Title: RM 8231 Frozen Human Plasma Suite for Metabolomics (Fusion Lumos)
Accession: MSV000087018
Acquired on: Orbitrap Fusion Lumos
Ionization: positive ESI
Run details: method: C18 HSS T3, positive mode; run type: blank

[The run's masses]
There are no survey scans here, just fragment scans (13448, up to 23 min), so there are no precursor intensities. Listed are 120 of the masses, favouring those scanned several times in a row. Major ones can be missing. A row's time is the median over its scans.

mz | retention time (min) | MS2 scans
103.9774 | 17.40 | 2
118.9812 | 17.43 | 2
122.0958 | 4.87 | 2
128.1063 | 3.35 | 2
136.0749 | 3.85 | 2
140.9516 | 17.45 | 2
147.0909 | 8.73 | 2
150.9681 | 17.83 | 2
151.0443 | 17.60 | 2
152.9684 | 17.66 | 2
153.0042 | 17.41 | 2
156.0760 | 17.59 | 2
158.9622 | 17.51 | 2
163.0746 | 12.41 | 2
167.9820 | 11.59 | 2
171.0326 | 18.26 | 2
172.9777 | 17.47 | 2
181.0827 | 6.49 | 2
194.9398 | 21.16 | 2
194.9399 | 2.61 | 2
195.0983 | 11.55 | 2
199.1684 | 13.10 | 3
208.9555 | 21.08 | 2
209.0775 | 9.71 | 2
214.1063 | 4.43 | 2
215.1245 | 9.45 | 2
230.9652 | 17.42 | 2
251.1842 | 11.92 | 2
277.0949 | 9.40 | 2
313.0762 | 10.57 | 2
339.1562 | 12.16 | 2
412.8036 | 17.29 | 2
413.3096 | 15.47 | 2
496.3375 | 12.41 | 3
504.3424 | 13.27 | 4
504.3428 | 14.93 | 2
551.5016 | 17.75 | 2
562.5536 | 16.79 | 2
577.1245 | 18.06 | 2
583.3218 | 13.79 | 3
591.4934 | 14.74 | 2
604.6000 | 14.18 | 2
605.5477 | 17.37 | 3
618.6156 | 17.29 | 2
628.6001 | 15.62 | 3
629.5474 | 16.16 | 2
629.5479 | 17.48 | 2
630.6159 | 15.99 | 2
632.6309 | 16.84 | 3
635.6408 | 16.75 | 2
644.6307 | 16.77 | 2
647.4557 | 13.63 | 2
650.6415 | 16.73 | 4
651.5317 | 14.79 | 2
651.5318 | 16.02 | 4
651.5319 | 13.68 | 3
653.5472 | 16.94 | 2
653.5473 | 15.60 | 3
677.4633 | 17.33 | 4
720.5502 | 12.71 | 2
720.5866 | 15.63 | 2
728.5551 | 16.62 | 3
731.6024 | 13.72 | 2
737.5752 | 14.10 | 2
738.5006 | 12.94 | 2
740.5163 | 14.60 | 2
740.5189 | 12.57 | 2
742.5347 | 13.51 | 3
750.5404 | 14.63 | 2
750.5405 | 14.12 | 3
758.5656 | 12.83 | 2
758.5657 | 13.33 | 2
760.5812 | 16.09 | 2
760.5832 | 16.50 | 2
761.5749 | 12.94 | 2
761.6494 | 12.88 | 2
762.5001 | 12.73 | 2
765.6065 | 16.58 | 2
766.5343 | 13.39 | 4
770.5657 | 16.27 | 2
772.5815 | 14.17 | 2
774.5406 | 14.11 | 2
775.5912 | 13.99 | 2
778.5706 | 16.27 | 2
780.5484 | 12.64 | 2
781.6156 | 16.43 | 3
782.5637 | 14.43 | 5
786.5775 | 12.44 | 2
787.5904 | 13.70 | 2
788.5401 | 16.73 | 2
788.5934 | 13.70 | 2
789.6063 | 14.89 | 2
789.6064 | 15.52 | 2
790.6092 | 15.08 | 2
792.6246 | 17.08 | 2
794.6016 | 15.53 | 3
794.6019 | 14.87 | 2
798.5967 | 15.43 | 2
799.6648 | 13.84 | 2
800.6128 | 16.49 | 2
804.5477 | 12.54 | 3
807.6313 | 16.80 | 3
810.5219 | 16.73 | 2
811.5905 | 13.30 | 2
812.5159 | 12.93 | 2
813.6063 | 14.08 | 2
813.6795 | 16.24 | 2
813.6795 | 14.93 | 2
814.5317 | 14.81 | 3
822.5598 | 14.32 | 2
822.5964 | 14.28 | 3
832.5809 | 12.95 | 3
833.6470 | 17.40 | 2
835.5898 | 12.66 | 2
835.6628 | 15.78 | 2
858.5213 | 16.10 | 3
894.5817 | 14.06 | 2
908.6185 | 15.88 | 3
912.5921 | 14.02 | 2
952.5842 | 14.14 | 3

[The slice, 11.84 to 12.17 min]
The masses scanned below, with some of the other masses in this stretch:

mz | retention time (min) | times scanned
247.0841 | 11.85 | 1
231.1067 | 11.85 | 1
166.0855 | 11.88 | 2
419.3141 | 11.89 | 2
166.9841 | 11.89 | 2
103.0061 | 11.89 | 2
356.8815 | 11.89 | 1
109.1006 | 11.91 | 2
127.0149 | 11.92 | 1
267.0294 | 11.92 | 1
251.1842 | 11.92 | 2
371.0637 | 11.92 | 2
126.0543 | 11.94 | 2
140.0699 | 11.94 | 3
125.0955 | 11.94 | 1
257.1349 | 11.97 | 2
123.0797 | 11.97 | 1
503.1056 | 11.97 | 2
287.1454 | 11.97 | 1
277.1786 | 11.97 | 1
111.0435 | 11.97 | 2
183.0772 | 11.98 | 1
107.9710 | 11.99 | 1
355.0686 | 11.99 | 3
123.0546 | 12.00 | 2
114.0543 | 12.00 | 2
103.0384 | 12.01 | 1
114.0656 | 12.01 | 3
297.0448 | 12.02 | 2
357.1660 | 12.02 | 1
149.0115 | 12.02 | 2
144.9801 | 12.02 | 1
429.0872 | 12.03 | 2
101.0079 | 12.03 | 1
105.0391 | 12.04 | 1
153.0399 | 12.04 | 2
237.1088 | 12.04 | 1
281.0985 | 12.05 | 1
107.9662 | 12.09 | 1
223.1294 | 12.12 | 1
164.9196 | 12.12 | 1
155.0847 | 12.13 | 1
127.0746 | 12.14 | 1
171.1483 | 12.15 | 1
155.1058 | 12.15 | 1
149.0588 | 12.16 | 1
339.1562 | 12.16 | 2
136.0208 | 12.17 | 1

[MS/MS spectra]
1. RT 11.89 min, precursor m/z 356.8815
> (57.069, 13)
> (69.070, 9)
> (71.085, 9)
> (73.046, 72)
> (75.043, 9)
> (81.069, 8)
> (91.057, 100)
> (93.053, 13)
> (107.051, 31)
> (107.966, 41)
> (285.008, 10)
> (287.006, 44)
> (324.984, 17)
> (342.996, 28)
Fragments with one fitting formula: 93.053 C3H9O3+, 81.069 C6H9+, 75.043 C3H7O2+, 71.085 C5H11+, 69.070 C5H9+, 57.069 C4H9+.

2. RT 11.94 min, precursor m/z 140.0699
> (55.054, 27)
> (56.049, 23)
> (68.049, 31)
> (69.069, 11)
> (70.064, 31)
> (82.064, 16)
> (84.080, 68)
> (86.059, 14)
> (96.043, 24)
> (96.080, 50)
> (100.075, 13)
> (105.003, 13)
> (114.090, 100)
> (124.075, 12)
Composition C7H10NO2+; not identified further. Estimated probability 1.00.
Peak formulas, by exact mass:
- 55.054: C4H7+
- 56.049: C3H6N+
- 68.049: C4H6N+
- 69.069: C5H9+
- 70.064: C4H8N+
- 82.064: C5H8N+
- 84.080: C5H10N+
- 86.059: C4H8NO+
- 96.043: C5H6NO+
- 96.080: C6H10N+

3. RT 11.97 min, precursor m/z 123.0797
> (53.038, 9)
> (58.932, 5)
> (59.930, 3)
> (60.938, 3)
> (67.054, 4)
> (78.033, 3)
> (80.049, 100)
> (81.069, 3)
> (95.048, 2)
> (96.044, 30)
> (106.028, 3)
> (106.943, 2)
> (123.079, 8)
Tentative composition C8H11O+. This ion alone may not settle the call. Some main peaks are unassigned, so the spectrum may be mixed.

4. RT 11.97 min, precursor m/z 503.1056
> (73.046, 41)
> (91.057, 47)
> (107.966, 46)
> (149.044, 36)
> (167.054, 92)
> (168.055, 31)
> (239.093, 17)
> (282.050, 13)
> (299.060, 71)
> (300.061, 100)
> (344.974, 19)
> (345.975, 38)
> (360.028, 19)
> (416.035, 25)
Reads as siloxane background ion. Estimated probability 0.95.

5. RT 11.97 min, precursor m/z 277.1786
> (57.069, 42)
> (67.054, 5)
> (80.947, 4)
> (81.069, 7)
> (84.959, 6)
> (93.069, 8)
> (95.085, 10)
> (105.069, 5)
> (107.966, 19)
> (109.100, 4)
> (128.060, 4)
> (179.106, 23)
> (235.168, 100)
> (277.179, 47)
Likely formula C17H24O3 ([M+H]+, ion C17H25O3+). Estimated probability 0.78.
Peak formulas, by exact mass:
- 57.069: C4H9+
- 67.054: C5H7+
- 81.069: C6H9+
- 93.069: C7H9+
- 95.085: C7H11+
- 105.069: C8H9+
- 109.100: C8H13+
- 179.106: C11H15O2+
- 235.168: C15H23O2+
- 277.179: C17H25O3+ precursor
Ranked candidates for C17H24O3 [M+H]+:
- (2,6-ditert-butyl-4-formylphenyl) acetate, CC(=O)Oc1c(C(C)(C)C)cc(C=O)cc1C(C)(C)C: 0.28
- (2,4-ditert-butyl-6-formylphenyl) acetate, CC(=O)Oc1c(C=O)cc(C(C)(C)C)cc1C(C)(C)C: 0.05
- (3,6-ditert-butyl-2-formylphenyl) acetate, CC(=O)Oc1c(C(C)(C)C)ccc(C(C)(C)C)c1C=O: 0.03
- CC(=O)OC=C1C=C(C(C)(C)C)C(=O)C(C(C)(C)C)=C1: 0.03
- other: 0.61

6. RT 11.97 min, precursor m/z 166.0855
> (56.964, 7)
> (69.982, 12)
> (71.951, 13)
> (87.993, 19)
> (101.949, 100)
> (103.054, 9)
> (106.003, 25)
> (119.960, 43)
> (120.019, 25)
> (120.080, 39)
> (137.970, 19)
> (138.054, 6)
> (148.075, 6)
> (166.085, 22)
Composition C9H12NO2+; not identified further. Some main peaks are unassigned, so the spectrum may be mixed.

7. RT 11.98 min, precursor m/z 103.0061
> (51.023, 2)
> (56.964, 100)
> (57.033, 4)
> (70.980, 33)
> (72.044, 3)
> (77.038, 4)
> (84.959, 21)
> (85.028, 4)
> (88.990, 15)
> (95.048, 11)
Reads as inorganic or metal-containing ion. Estimated probability 0.80.

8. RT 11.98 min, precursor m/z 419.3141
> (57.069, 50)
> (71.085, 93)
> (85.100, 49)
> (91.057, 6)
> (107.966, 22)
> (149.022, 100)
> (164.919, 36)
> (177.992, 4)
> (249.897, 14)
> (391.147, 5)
Ranked ion formulas (unconfirmed): C26H43O4+, score 0.59. If right, neutral C26H42O4, [M+H]+. If C26H43O4+: assigned ions: 149.022 C8H5O3+, 85.100 C6H13+, 71.085 C5H11+, 57.069 C4H9+. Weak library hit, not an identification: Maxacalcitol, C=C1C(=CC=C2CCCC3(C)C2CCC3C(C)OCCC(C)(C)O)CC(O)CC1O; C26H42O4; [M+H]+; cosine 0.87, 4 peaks.

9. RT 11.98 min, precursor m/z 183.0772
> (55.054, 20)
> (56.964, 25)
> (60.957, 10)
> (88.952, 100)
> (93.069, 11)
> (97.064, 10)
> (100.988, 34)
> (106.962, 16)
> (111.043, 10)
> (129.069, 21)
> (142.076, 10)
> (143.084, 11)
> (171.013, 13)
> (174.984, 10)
Composition C11H12NaO+; not identified further. This ion alone may not settle the call. Some main peaks are unassigned, so the spectrum may be mixed.

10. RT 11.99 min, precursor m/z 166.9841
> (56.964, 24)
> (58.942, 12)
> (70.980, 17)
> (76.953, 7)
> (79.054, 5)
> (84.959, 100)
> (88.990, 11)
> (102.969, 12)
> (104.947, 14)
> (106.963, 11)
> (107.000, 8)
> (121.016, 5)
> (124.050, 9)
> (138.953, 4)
Reads as inorganic or metal-containing ion. Estimated probability 0.80.

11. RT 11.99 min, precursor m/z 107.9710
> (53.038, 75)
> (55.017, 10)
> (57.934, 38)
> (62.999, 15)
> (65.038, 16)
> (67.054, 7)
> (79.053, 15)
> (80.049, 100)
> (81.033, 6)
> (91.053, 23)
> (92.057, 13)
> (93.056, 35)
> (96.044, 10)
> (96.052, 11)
Unassigned.

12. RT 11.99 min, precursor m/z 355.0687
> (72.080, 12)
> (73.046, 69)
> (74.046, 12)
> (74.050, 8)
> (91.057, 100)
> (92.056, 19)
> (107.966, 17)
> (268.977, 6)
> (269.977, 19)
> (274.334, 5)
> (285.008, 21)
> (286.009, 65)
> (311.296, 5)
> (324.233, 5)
Reads as metal adduct ion. This scan alone may not settle the call. Estimated probability 0.95.

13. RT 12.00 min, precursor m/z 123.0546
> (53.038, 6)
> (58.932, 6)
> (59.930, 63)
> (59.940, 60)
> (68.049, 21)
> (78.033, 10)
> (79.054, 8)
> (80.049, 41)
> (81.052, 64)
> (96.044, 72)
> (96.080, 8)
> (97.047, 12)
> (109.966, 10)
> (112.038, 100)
Likely formula C6H6N2O ([M+H]+, ion C6H7N2O+). Some main peaks are unassigned, so the spectrum may be mixed.

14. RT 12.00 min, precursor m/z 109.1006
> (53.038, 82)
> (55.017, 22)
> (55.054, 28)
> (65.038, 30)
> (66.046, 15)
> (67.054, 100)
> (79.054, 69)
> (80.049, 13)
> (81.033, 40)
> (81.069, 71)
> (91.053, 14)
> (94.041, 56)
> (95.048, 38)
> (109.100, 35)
Composition C8H13+; not identified further. May be an in-source fragment. Estimated probability 0.99.
Peak formulas, by exact mass:
- 53.038: C4H5+
- 55.054: C4H7+
- 65.038: C5H5+
- 67.054: C5H7+
- 79.054: C6H7+
- 81.069: C6H9+
- 109.100: C8H13+ precursor

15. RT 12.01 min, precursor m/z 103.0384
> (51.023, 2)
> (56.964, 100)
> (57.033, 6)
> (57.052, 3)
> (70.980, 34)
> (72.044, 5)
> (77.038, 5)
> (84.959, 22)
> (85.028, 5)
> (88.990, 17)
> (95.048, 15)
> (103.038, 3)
Tentative composition C4H7O3+. May be an in-source fragment. Some main peaks are unassigned, so the spectrum may be mixed.

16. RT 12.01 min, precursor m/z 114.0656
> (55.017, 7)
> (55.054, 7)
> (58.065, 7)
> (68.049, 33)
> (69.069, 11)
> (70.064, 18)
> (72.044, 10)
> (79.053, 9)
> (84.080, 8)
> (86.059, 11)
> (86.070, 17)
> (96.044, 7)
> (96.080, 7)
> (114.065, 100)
Likely formula C4H7N3O ([M+H]+, ion C4H8N3O+).

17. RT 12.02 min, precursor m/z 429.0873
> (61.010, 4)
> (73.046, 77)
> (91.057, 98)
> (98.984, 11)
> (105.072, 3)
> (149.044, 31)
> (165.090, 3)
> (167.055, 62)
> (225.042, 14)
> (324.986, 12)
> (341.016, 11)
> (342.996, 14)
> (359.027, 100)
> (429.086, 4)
Reads as siloxane background ion. Estimated probability 0.95.

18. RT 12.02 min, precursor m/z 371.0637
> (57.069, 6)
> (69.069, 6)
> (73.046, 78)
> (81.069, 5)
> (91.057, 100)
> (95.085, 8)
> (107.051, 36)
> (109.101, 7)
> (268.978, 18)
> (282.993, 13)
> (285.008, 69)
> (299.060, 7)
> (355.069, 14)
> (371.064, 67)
Reads as siloxane background ion. Estimated probability 0.95.

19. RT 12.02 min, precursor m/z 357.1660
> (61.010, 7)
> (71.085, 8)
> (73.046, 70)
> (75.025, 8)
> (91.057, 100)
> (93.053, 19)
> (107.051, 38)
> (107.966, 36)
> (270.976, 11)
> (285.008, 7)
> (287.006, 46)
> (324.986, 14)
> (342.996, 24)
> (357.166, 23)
Fragments with one fitting formula: 93.053 C3H9O3+, 71.085 C5H11+.

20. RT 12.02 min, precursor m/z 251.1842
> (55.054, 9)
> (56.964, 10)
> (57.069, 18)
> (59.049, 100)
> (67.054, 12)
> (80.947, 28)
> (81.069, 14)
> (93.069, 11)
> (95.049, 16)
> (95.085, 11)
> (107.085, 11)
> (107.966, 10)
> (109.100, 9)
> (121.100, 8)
Likely formula C12H26O5 ([M+H]+, ion C12H27O5+). Estimated probability 0.92.
Peak formulas, by exact mass:
- 55.054: C4H7+
- 57.069: C4H9+
- 59.049: C3H7O+
- 67.054: C5H7+
- 81.069: C6H9+
- 93.069: C7H9+
- 95.049: C6H7O+
- 95.085: C7H11+
- 107.085: C8H11+
- 109.100: C8H13+
- 121.100: C9H13+

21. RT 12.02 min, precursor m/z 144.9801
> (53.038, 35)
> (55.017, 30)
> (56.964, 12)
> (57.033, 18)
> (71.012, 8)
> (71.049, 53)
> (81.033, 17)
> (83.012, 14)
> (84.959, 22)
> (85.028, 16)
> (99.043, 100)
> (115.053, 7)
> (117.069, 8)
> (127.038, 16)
Neutral losses: C2H4O2 to 84.959.

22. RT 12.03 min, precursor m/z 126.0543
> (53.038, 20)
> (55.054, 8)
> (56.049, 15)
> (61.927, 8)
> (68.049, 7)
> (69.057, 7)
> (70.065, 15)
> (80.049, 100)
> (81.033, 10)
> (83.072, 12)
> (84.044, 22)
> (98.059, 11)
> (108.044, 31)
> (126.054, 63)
Composition C6H8NO2+; not identified further. Estimated probability 1.00.
Peak formulas, by exact mass:
- 53.038: C4H5+
- 55.054: C4H7+
- 56.049: C3H6N+
- 68.049: C4H6N+
- 70.065: C4H8N+
- 80.049: C5H6N+
- 81.033: C5H5O+
- 84.044: C4H6NO+
- 98.059: C5H8NO+
- 108.044: C6H6NO+
- 126.054: C6H8NO2+ precursor

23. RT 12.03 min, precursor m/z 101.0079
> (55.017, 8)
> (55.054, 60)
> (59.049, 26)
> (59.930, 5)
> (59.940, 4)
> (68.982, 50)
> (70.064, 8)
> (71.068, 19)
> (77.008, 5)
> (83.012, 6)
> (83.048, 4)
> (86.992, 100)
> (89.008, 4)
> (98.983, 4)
Probably not a sample metabolite as such: magnesium adduct ion, MgC2H5O3+. Estimated probability 0.97.

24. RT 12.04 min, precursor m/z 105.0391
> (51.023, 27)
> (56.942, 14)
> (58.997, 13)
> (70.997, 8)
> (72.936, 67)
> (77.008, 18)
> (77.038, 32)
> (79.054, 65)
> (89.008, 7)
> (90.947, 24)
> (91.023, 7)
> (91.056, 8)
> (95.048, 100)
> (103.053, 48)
Neutral losses: C2H4 to 77.008, C2H6O to 58.997.

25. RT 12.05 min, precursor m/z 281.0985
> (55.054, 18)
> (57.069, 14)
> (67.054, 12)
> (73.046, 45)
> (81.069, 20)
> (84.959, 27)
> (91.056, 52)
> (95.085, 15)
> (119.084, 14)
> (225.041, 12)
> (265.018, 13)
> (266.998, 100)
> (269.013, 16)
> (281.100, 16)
Probably not a sample metabolite as such: calcium adduct ion, CaC12H21N2OS+. Estimated probability 0.84.

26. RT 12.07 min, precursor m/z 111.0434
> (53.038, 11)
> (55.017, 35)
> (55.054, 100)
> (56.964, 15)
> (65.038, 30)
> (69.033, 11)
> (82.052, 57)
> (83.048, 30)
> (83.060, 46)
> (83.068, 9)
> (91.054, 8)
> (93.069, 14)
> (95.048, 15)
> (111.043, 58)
Likely formula C6H6O2 ([M+H]+, ion C6H7O2+). Estimated probability 0.72.
Peak formulas, by exact mass:
- 53.038: C4H5+
- 55.017: C3H3O+
- 55.054: C4H7+
- 65.038: C5H5+
- 69.033: C4H5O+
- 83.048: C5H7O+
- 111.043: C6H7O2+ precursor
Ranked candidates for C6H6O2 [M+H]+:
- Hydroquinone, Oc1ccc(O)cc1: 0.05
- Resorcinol, Oc1cccc(O)c1: 0.04
- Catechol, Oc1ccccc1O: 0.04
- other: 0.87

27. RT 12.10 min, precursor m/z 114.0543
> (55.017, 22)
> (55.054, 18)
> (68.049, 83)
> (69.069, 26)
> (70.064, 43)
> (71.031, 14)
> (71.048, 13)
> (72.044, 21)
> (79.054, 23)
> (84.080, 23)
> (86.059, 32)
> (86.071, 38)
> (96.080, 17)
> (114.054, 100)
Likely formula C5H7NO2 ([M+H]+, ion C5H8NO2+). Estimated probability 0.87.
Peak formulas, by exact mass:
- 55.017: C3H3O+
- 55.054: C4H7+
- 68.049: C4H6N+
- 70.064: C4H8N+
- 71.048: C4H7O+
- 72.044: C3H6NO+
- 86.059: C4H8NO+
- 114.054: C5H8NO2+ precursor

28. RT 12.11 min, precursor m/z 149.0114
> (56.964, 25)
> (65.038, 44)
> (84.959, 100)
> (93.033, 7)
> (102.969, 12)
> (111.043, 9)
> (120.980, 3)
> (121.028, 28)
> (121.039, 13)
Probably not a sample metabolite as such: calcium adduct ion, CaC3H9O4+. This scan alone may not settle the call. Estimated probability 0.94.

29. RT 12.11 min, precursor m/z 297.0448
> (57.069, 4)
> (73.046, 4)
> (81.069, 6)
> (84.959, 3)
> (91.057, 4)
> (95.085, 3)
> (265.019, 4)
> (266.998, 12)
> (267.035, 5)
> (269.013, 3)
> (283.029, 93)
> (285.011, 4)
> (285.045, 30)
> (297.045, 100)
Ranked ion formulas (unconfirmed): C10H17O6S2+, score 0.79; C10H9N4O7+, score 0.19. If right, neutral C10H16O6S2, [M+H]+. If C10H17O6S2+: fragments: 283.029 C9H15O6S2+, 267.035 C9H15O5S2+, 266.998 C8H11O6S2+, 91.057 C4H11S+, 81.069 C6H9+, 57.069 C4H9+.

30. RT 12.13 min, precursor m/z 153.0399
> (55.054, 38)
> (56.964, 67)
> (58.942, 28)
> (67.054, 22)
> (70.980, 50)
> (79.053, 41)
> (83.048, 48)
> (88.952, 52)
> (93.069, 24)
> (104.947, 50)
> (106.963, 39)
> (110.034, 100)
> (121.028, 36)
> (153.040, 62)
Likely formula C5H4N4O2 ([M+H]+, ion C5H5N4O2+). Some main peaks are unassigned, so the spectrum may be mixed.

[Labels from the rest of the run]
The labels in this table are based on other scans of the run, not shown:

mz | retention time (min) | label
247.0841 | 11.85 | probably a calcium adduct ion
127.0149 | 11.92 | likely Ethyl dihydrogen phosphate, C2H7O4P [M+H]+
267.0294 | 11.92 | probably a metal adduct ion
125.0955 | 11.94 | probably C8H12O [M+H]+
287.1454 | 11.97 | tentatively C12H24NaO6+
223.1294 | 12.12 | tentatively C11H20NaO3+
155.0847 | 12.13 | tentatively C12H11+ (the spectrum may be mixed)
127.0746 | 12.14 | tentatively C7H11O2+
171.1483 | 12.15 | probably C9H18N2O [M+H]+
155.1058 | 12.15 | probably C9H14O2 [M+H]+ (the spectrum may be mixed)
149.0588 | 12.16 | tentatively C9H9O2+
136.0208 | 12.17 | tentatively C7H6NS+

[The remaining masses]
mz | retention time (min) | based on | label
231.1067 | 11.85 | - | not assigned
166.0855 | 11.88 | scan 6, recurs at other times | probably C9H12NO2+ (the spectrum may be mixed) (perhaps background, or a peak's tail)
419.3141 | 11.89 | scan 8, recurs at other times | not assigned (perhaps background, or a peak's tail)
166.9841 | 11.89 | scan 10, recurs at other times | probably an inorganic or metal-containing ion (perhaps background, or a peak's tail)
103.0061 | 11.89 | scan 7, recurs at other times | probably an inorganic or metal-containing ion (perhaps background, or a peak's tail)
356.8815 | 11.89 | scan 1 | not assigned
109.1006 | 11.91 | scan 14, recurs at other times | C8H13+ (perhaps background, or a peak's tail)
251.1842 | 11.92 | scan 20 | probably C12H26O5 [M+H]+
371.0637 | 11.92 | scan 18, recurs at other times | probably a siloxane background ion (perhaps background, or a peak's tail)
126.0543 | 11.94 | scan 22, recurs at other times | C6H8NO2+ (perhaps background, or a peak's tail)
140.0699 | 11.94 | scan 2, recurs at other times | C7H10NO2+ (perhaps background, or a peak's tail)
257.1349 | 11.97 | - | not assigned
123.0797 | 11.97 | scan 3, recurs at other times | tentatively C8H11O+ (the spectrum may be mixed) (perhaps background, or a peak's tail)
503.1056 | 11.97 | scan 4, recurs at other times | probably a siloxane background ion (perhaps background, or a peak's tail)
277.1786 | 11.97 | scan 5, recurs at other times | probably C17H24O3 [M+H]+ (perhaps background, or a peak's tail)
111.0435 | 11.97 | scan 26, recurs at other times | probably C6H6O2 [M+H]+ (perhaps background, or a peak's tail)
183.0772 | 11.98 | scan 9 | probably C11H12NaO+ (the spectrum may be mixed)
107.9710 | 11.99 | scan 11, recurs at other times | not assigned (perhaps background, or a peak's tail)
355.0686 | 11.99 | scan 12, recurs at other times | probably a metal adduct ion (perhaps background, or a peak's tail)
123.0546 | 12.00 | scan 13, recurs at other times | probably C6H6N2O [M+H]+ (the spectrum may be mixed) (perhaps background, or a peak's tail)
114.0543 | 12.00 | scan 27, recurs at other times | probably C5H7NO2 [M+H]+ (perhaps background, or a peak's tail)
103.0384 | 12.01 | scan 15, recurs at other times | tentatively C4H7O3+ (the spectrum may be mixed) (perhaps background, or a peak's tail)
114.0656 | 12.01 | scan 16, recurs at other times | probably C4H7N3O [M+H]+ (perhaps background, or a peak's tail)
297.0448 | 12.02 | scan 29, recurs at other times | not assigned (perhaps background, or a peak's tail)
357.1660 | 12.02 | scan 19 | not assigned
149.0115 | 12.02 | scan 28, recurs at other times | probably a calcium adduct ion (perhaps background, or a peak's tail)
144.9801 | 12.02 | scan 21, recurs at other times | not assigned (perhaps background, or a peak's tail)
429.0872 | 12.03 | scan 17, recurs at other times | probably a siloxane background ion (perhaps background, or a peak's tail)
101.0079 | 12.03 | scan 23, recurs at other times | probably a magnesium adduct ion (perhaps background, or a peak's tail)
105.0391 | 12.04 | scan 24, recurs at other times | not assigned (perhaps background, or a peak's tail)
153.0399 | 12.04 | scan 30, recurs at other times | probably C5H4N4O2 [M+H]+ (the spectrum may be mixed) (perhaps background, or a peak's tail)
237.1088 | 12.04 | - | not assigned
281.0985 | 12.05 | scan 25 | probably a calcium adduct ion
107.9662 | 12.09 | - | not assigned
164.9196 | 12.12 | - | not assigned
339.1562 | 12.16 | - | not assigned